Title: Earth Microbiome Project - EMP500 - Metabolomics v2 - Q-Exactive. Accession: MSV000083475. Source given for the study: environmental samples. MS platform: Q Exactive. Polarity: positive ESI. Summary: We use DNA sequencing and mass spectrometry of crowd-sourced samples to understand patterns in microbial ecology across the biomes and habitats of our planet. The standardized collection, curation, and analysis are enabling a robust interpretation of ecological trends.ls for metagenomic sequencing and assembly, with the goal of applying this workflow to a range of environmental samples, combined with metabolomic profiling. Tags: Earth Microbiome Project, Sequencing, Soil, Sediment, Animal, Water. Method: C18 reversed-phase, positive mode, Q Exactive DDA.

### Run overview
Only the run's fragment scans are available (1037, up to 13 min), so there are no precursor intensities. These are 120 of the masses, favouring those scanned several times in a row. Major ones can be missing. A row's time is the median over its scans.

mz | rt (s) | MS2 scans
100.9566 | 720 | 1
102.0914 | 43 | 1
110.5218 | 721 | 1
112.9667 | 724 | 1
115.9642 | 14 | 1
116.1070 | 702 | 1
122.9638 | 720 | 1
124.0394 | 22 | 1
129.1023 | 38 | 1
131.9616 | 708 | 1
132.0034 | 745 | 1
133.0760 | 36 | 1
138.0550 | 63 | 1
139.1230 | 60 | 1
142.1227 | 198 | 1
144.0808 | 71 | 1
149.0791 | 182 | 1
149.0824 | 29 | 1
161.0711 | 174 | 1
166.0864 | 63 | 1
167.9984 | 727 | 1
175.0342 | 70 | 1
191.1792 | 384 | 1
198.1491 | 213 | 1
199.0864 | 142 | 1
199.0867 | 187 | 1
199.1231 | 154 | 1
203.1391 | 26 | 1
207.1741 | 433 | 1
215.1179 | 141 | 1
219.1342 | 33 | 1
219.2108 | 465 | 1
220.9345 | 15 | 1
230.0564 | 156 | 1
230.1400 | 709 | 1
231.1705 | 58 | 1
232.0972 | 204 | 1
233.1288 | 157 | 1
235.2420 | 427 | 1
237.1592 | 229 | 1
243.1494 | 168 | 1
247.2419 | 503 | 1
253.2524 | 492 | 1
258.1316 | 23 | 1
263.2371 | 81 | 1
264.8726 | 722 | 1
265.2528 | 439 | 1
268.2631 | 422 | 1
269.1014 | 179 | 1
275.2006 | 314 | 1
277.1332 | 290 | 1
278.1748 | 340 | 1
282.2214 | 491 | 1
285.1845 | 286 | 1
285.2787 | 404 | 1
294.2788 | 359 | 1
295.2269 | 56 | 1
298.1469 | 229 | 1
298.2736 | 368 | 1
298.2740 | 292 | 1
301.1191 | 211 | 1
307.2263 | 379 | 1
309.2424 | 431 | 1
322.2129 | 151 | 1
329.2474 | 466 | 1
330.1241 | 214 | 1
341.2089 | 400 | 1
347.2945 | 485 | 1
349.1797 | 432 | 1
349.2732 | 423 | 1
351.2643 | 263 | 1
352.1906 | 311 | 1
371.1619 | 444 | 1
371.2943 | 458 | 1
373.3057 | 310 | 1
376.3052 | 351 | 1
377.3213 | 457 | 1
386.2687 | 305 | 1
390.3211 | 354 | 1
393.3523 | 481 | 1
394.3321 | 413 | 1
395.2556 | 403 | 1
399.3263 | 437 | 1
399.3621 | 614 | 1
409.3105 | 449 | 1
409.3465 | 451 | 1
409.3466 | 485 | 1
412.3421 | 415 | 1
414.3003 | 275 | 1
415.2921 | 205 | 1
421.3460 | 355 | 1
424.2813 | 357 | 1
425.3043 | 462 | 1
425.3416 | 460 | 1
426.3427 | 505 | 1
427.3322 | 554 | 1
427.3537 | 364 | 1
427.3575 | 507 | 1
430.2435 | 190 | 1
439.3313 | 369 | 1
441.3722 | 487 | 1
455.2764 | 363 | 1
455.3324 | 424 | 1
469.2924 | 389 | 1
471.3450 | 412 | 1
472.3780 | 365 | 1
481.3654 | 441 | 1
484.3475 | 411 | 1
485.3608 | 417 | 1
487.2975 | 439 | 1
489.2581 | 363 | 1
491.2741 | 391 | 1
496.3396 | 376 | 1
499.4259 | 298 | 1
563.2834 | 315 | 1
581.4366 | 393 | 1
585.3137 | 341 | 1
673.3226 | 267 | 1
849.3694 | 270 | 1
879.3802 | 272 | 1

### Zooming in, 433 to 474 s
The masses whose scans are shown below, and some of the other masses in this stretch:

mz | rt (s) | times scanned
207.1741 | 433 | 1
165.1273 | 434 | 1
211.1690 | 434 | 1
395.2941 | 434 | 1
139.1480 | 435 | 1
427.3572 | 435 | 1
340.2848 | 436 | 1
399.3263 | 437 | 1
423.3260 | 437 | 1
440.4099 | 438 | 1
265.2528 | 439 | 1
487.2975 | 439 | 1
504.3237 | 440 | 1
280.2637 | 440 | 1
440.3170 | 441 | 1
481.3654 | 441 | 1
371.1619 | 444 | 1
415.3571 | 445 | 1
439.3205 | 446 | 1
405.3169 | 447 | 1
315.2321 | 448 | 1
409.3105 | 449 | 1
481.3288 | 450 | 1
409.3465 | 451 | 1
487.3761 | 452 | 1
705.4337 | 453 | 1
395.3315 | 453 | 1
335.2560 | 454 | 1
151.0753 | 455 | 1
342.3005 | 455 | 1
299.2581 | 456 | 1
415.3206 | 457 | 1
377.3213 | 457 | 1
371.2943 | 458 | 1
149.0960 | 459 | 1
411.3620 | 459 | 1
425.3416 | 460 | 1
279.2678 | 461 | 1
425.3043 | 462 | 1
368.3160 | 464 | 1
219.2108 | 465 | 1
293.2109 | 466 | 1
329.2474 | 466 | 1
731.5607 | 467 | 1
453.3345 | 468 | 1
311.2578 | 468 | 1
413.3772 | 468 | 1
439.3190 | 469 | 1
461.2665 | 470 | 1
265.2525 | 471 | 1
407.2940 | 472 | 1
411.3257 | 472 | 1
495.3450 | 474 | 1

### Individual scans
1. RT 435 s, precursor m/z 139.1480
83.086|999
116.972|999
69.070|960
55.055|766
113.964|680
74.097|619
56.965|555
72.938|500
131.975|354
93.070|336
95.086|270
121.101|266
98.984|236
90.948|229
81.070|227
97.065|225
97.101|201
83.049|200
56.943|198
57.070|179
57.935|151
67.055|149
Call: The ion is C10H19+. Some main peaks are unassigned, so the spectrum may be mixed.

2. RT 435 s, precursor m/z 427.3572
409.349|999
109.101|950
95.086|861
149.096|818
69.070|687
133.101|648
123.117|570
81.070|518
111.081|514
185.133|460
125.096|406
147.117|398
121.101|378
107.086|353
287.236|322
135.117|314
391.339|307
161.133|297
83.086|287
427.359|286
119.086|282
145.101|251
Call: The ion is C29H47O2+. Estimated probability 0.99.
Assigned peaks: 427.359 C29H47O2+ (precursor) | 287.236 C20H31O+ | 185.133 C14H17+ | 161.133 C12H17+ | 149.096 C10H13O+ | 147.117 C11H15+ | 145.101 C11H13+ | 135.117 C10H15+ | 133.101 C10H13+ | 125.096 C8H13O+ | 123.117 C9H15+ | 121.101 C9H13+ | 119.086 C9H11+ | 111.081 C7H11O+ | 109.101 C8H13+ | 107.086 C8H11+ | 95.086 C7H11+ | 83.086 C6H11+ | 81.070 C6H9+ | 69.070 C5H9+

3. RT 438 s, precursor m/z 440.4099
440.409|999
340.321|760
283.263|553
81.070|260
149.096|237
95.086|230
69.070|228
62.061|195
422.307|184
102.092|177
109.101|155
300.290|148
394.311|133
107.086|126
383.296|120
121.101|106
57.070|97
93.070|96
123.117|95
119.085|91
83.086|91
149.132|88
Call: Tentative composition C27H54NO3+. Estimated probability 0.64.
Assigned peaks: 440.409 C27H54NO3+ (precursor) | 340.321 C21H42NO2+ | 300.290 C18H38NO2+ | 283.263 C18H35O2+ | 149.132 C11H17+ | 149.096 C10H13O+ | 123.117 C9H15+ | 121.101 C9H13+ | 119.085 C9H11+ | 109.101 C8H13+ | 107.086 C8H11+ | 102.092 C5H12NO+ | 95.086 C7H11+ | 93.070 C7H9+ | 83.086 C6H11+ | 81.070 C6H9+ | 69.070 C5H9+ | 62.061 C2H8NO+ | 57.070 C4H9+

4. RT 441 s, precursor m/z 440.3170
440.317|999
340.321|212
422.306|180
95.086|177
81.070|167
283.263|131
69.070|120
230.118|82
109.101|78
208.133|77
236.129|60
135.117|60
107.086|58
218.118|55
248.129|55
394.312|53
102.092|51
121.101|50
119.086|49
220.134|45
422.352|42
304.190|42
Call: Neutral losses: H2O to 422.306, CH2O2 to 394.312. Fragments with one fitting formula: 135.117 C10H15+, 121.101 C9H13+, 119.086 C9H11+, 109.101 C8H13+, 107.086 C8H11+, 102.092 C5H12NO+, 95.086 C7H11+, 81.070 C6H9+, 69.070 C5H9+.

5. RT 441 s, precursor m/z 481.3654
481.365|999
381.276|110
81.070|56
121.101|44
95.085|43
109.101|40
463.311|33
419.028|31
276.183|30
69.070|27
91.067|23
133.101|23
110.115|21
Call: Ranked ion formulas (unconfirmed): C25H54O6P+ 0.62. The first would be C25H53O6P as [M+H]+. Under C25H54O6P+: assigned product ions: 381.276 C19H42O5P+, 133.101 C10H13+, 121.101 C9H13+, 109.101 C8H13+, 95.085 C7H11+, 81.070 C6H9+, 69.070 C5H9+.

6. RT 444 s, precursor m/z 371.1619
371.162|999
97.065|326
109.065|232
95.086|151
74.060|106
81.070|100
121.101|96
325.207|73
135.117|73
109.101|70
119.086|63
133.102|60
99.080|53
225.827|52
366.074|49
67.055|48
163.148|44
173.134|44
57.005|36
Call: Likely formula C23H24O3 ([M+Na]+, ion C23H24NaO3+). Another ion of the same compound would help confirm this. Estimated probability 0.74.
Assigned peaks: 371.162 C23H24NaO3+ (precursor) | 163.148 C12H19+ | 135.117 C10H15+ | 133.102 C10H13+ | 121.101 C9H13+ | 119.086 C9H11+ | 109.101 C8H13+ | 109.065 C7H9O+ | 99.080 C6H11O+ | 97.065 C6H9O+ | 95.086 C7H11+ | 81.070 C6H9+ | 67.055 C5H7+

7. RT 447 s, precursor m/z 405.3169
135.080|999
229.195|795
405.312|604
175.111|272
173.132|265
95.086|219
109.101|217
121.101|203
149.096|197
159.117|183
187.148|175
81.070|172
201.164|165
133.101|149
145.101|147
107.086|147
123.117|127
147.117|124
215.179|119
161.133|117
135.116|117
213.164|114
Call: Fragments with one fitting formula: 173.132 C13H17+, 159.117 C12H15+, 149.096 C10H13O+, 147.117 C11H15+, 145.101 C11H13+, 135.116 C10H15+, 135.080 C9H11O+, 133.101 C10H13+, 123.117 C9H15+, 121.101 C9H13+, 109.101 C8H13+, 107.086 C8H11+, 95.086 C7H11+, 81.070 C6H9+.

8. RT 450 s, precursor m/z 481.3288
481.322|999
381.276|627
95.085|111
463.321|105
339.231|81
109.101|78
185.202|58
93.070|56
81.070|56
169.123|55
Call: Ranked ion formulas (unconfirmed): C24H50O7P+ 0.76; C29H46NaO4+ 0.18. The first would be C24H49O7P as [M+H]+. Under C24H50O7P+: assigned ions: 381.276 C19H42O5P+, 339.231 C16H36O5P+, 169.123 C10H17O2+, 109.101 C8H13+, 95.085 C7H11+, 93.070 C7H9+, 81.070 C6H9+.

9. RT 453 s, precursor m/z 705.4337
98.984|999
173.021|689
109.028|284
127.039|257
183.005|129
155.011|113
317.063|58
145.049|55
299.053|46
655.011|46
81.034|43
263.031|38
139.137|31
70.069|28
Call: Fragments with one fitting formula: 127.039 C6H7O3+, 109.028 C6H5O2+. Ranked ion formulas (unconfirmed): C36H66O11P+ 0.49; C41H62NaO8+ 0.12.

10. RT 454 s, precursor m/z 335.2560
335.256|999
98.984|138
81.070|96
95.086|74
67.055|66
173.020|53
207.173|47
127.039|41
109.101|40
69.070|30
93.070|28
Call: The ion is C19H36NaO3+. Another ion of the same compound would help confirm this. Estimated probability 0.91.
Assigned peaks: 335.256 C19H36NaO3+ (precursor) | 109.101 C8H13+ | 95.086 C7H11+ | 93.070 C7H9+ | 81.070 C6H9+ | 69.070 C5H9+ | 67.055 C5H7+

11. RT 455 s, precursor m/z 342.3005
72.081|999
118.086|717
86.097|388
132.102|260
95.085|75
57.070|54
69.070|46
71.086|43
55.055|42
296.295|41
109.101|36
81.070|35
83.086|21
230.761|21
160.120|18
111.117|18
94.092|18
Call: [M+H]+ of C20H39NO3; a weak lead is 2-(pentadecanoylamino)pentanoic acid, CCCCCCCCCCCCCCC(=O)NC(CCC)C(=O)O or something close to it. Estimated probability 0.52. Class: Carboxylic acids and derivatives.
Ranked candidates for C20H39NO3 [M+H]+: 2-(pentadecanoylamino)pentanoic acid, CCCCCCCCCCCCCCC(=O)NC(CCC)C(=O)O: 35% | something else: 65%
Assigned peaks: 296.295 C19H38NO+ (CH2O2 lost) | 132.102 C6H14NO2+ | 118.086 C5H12NO2+ | 95.085 C7H11+ | 86.097 C5H12N+ | 72.081 C4H10N+ | 71.086 C5H11+ | 69.070 C5H9+ | 57.070 C4H9+ | 55.055 C4H7+

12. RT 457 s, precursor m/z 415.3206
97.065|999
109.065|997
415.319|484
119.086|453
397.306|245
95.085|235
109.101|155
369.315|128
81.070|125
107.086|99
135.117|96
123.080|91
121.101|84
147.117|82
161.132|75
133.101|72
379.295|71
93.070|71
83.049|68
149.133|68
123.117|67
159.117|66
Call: [M+H]+ of C27H42O3; a weak lead is Delta4-dafachronate, CC(CCCC(C)C1CCC2C3CCC4=CC(=O)CCC4(C)C3CCC12C)C(=O)O or something close to it. Estimated probability 0.51. Class: Steroids and steroid derivatives.
Ranked candidates for C27H42O3 [M+H]+: Delta4-dafachronate, CC(CCCC(C)C1CCC2C3CCC4=CC(=O)CCC4(C)C3CCC12C)C(=O)O: 35% | CC(C)CCCC(C(=O)O)C1CCC2C3CCC4=CC(=O)CCC4(C)C3CCC12C (in silico): 5% | something else: 60%
Assigned peaks: 415.319 C27H43O3+ (precursor) | 369.315 C26H41O+ (CH2O2 lost) | 161.132 C12H17+ | 159.117 C12H15+ | 149.133 C11H17+ | 147.117 C11H15+ | 135.117 C10H15+ | 133.101 C10H13+ | 123.117 C9H15+ | 123.080 C8H11O+ | 121.101 C9H13+ | 119.086 C9H11+ | 109.101 C8H13+ | 109.065 C7H9O+ | 107.086 C8H11+ | 97.065 C6H9O+ | 95.085 C7H11+ | 93.070 C7H9+ | 83.049 C5H7O+ | 81.070 C6H9+

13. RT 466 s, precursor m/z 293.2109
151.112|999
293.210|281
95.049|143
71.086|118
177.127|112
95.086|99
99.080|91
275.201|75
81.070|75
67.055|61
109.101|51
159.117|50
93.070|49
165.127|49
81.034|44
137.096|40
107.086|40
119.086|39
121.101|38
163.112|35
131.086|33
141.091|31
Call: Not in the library, but it fragments like FA 18:3;O offset by -2.0157 = -H2. That gives C18H28O3 ([M+H]+). The formula is firmer than the structure.
Assigned peaks: 293.210 C18H29O3+ (precursor) | 275.201 C18H27O2+ (H2O lost) | 177.127 C12H17O+ | 165.127 C11H17O+ | 163.112 C11H15O+ | 159.117 C12H15+ | 151.112 C10H15O+ | 131.086 C10H11+ | 121.101 C9H13+ | 119.086 C9H11+ | 109.101 C8H13+ | 107.086 C8H11+ | 99.080 C6H11O+ | 95.086 C7H11+ | 95.049 C6H7O+ | 93.070 C7H9+ | 81.070 C6H9+ | 81.034 C5H5O+ | 71.086 C5H11+ | 67.055 C5H7+

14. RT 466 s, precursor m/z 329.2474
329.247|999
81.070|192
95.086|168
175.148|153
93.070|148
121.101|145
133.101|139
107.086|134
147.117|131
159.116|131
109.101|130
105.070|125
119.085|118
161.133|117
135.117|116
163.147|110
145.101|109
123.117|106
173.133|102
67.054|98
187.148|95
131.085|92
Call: The ion is C22H33O2+. Estimated probability 1.00. Class: Fatty Acyls.
Assigned peaks: 329.247 C22H33O2+ (precursor) | 187.148 C14H19+ | 175.148 C13H19+ | 173.133 C13H17+ | 163.147 C12H19+ | 161.133 C12H17+ | 159.116 C12H15+ | 147.117 C11H15+ | 145.101 C11H13+ | 135.117 C10H15+ | 133.101 C10H13+ | 131.085 C10H11+ | 123.117 C9H15+ | 121.101 C9H13+ | 119.085 C9H11+ | 109.101 C8H13+ | 107.086 C8H11+ | 105.070 C8H9+ | 95.086 C7H11+ | 93.070 C7H9+ | 81.070 C6H9+ | 67.054 C5H7+

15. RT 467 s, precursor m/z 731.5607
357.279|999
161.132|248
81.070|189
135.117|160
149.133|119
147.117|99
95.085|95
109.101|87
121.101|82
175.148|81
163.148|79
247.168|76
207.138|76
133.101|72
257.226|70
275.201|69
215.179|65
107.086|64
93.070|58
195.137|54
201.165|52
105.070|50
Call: Ranked ion formulas (unconfirmed): C48H75O5+ 0.65. The first would be C48H74O5 as [M+H]+. Under C48H75O5+: peaks explained: 357.279 C24H37O2+, 275.201 C18H27O2+, 257.226 C19H29+, 215.179 C16H23+, 207.138 C13H19O2+, 201.165 C15H21+, 195.137 C12H19O2+, 175.148 C13H19+, 163.148 C12H19+, 161.132 C12H17+, 149.133 C11H17+, 147.117 C11H15+, 135.117 C10H15+, 133.101 C10H13+, 121.101 C9H13+, 109.101 C8H13+, 107.086 C8H11+, 105.070 C8H9+, 95.085 C7H11+, 93.070 C7H9+, 81.070 C6H9+.

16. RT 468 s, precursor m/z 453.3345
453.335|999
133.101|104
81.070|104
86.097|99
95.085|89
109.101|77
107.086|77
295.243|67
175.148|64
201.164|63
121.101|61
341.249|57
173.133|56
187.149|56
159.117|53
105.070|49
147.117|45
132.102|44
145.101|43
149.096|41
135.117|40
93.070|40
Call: Fragments with one fitting formula: 173.133 C13H17+, 159.117 C12H15+, 149.096 C10H13O+, 147.117 C11H15+, 145.101 C11H13+, 135.117 C10H15+, 133.101 C10H13+, 132.102 C6H14NO2+, 121.101 C9H13+, 109.101 C8H13+, 107.086 C8H11+, 105.070 C8H9+, 95.085 C7H11+, 93.070 C7H9+, 86.097 C5H12N+, 81.070 C6H9+. Commonly read as 86.097 (leucine or isoleucine immonium), though other structures fit.

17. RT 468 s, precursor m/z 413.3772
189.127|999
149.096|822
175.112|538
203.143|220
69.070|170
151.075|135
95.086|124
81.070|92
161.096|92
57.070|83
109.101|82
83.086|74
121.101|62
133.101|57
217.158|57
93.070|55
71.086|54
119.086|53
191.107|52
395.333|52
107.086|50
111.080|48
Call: [M+H-H2O]+ of C29H50O2; a weak lead is alpha-Tocopherol, Cc1c(C)c2c(c(C)c1O)CCC(C)(CCCC(C)CCCC(C)CCCC(C)C)O2 or something close to it. Estimated probability 0.58. Class: Prenol lipids.
Assigned peaks: 217.158 C15H21O+ | 203.143 C14H19O+ | 189.127 C13H17O+ | 175.112 C12H15O+ | 161.096 C11H13O+ | 149.096 C10H13O+ | 133.101 C10H13+ | 121.101 C9H13+ | 119.086 C9H11+ | 111.080 C7H11O+ | 109.101 C8H13+ | 107.086 C8H11+ | 95.086 C7H11+ | 93.070 C7H9+ | 83.086 C6H11+ | 81.070 C6H9+ | 71.086 C5H11+ | 69.070 C5H9+ | 57.070 C4H9+

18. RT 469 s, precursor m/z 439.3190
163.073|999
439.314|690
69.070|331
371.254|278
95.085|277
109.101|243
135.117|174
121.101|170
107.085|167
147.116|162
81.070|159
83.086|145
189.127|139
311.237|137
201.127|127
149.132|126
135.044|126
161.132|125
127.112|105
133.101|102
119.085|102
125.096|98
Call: Fragments with one fitting formula: 161.132 C12H17+, 149.132 C11H17+, 147.116 C11H15+, 135.117 C10H15+, 133.101 C10H13+, 127.112 C8H15O+, 125.096 C8H13O+, 121.101 C9H13+, 119.085 C9H11+, 109.101 C8H13+, 107.085 C8H11+, 95.085 C7H11+, 83.086 C6H11+, 81.070 C6H9+, 69.070 C5H9+.

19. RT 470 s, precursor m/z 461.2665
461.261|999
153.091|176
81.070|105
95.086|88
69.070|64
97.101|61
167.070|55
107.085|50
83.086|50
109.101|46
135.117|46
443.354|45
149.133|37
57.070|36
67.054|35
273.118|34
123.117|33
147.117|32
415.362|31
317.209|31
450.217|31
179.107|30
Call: Ranked ion formulas (unconfirmed): C23H42O7P+ 0.58; C28H38NaO4+ 0.09. The first would be C23H41O7P as [M+H]+. Under C23H42O7P+: assigned product ions: 179.107 C11H15O2+, 167.070 C9H11O3+, 153.091 C9H13O2+, 149.133 C11H17+, 147.117 C11H15+, 135.117 C10H15+, 123.117 C9H15+, 109.101 C8H13+, 107.085 C8H11+, 97.101 C7H13+, 95.086 C7H11+, 83.086 C6H11+, 81.070 C6H9+, 69.070 C5H9+, 67.054 C5H7+, 57.070 C4H9+.

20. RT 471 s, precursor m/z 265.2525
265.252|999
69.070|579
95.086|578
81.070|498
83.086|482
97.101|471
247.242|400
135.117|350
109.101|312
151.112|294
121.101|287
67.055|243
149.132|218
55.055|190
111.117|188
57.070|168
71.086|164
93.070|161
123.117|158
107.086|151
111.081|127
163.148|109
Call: The ion is C18H33O+. Estimated probability 1.00.
Assigned peaks: 265.252 C18H33O+ (precursor) | 247.242 C18H31+ (H2O lost) | 163.148 C12H19+ | 151.112 C10H15O+ | 149.132 C11H17+ | 135.117 C10H15+ | 123.117 C9H15+ | 121.101 C9H13+ | 111.117 C8H15+ | 111.081 C7H11O+ | 109.101 C8H13+ | 107.086 C8H11+ | 97.101 C7H13+ | 95.086 C7H11+ | 93.070 C7H9+ | 83.086 C6H11+ | 81.070 C6H9+ | 71.086 C5H11+ | 69.070 C5H9+ | 67.055 C5H7+ | 57.070 C4H9+ | 55.055 C4H7+

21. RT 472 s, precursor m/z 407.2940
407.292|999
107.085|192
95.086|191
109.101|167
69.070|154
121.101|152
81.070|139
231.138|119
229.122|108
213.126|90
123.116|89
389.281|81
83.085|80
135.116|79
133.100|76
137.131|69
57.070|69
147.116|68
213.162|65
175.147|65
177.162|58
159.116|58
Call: Tentative composition C28H39O2+. Estimated probability 0.69.
Assigned peaks: 407.292 C28H39O2+ (precursor) | 231.138 C15H19O2+ | 229.122 C15H17O2+ | 159.116 C12H15+ | 147.116 C11H15+ | 137.131 C10H17+ | 135.116 C10H15+ | 123.116 C9H15+ | 121.101 C9H13+ | 109.101 C8H13+ | 107.085 C8H11+ | 95.086 C7H11+ | 83.085 C6H11+ | 81.070 C6H9+ | 69.070 C5H9+ | 57.070 C4H9+

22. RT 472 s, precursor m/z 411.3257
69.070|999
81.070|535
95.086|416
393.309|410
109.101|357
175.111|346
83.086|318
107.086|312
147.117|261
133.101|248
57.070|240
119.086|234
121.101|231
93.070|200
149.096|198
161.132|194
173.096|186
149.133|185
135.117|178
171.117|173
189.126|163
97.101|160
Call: The ion is C28H43O2+. Estimated probability 1.00.
Assigned peaks: 175.111 C12H15O+ | 173.096 C12H13O+ | 171.117 C13H15+ | 161.132 C12H17+ | 149.133 C11H17+ | 149.096 C10H13O+ | 147.117 C11H15+ | 135.117 C10H15+ | 133.101 C10H13+ | 121.101 C9H13+ | 119.086 C9H11+ | 109.101 C8H13+ | 107.086 C8H11+ | 97.101 C7H13+ | 95.086 C7H11+ | 93.070 C7H9+ | 83.086 C6H11+ | 81.070 C6H9+ | 69.070 C5H9+ | 57.070 C4H9+

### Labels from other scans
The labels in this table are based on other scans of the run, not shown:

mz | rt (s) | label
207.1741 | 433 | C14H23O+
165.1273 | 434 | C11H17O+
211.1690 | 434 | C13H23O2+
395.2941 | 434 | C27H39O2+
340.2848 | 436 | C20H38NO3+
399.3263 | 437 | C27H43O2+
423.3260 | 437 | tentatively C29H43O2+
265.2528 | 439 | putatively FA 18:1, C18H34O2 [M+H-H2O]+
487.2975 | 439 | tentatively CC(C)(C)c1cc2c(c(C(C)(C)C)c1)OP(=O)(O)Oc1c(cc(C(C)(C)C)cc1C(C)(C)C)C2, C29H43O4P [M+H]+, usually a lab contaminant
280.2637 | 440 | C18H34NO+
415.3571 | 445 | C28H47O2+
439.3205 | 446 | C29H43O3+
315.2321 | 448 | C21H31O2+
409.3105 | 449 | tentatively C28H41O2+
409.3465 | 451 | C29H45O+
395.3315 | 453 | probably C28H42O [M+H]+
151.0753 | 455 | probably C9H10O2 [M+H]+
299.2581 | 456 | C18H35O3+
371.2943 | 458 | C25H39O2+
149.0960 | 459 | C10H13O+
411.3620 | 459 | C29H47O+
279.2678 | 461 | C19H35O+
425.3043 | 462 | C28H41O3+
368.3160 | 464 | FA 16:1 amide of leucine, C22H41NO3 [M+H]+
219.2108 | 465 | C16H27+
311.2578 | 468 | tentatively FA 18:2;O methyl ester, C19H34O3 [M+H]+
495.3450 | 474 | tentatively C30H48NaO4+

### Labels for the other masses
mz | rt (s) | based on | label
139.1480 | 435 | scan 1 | probably C10H19+ (the spectrum may be mixed)
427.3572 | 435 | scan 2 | C29H47O2+
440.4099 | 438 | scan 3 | tentatively C27H54NO3+
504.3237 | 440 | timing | probably [M+NH4]+ of the molecule that gives 487.2975 (C29H43O4P), usually a lab contaminant
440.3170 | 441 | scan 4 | unassigned
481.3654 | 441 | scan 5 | unassigned
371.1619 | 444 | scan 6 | probably C23H24O3 [M+Na]+
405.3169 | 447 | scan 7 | unassigned
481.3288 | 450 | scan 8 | unassigned
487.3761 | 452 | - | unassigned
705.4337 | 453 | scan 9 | unassigned
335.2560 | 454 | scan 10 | probably C19H36NaO3+
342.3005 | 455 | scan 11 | tentatively 2-(pentadecanoylamino)pentanoic acid or an isomer, C20H39NO3 [M+H]+
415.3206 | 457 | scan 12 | tentatively Delta4-dafachronate or an isomer, C27H42O3 [M+H]+
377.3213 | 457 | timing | probably [M+H-H2O]+ of the molecule that gives 395.3315 (C28H42O)
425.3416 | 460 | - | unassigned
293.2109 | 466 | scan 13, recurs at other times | probably C18H28O3 [M+H]+ (perhaps background, or a peak's tail)
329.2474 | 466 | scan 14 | C22H33O2+
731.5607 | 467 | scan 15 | unassigned
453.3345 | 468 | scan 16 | unassigned
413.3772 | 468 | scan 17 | tentatively alpha-Tocopherol or an isomer, C29H50O2 [M+H-H2O]+
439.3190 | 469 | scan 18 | unassigned
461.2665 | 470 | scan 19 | unassigned
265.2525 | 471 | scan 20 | C18H33O+
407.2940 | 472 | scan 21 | tentatively C28H39O2+
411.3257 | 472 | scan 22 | C28H43O2+

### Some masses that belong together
- At 439 s, 2 masses probably come from one molecule, tentatively CC(C)(C)c1cc2c(c(C(C)(C)C)c1)OP(=O)(O)Oc1c(cc(C(C)(C)C)cc1C(C)(C)C)C2 (C29H43O4P), usually a lab contaminant: 487.2975 [M+H]+ and 504.3237 [M+NH4]+.
- At 453 s, 2 masses probably come from one molecule, C28H42O: 395.3315 [M+H]+ and 377.3213 [M+H-H2O]+.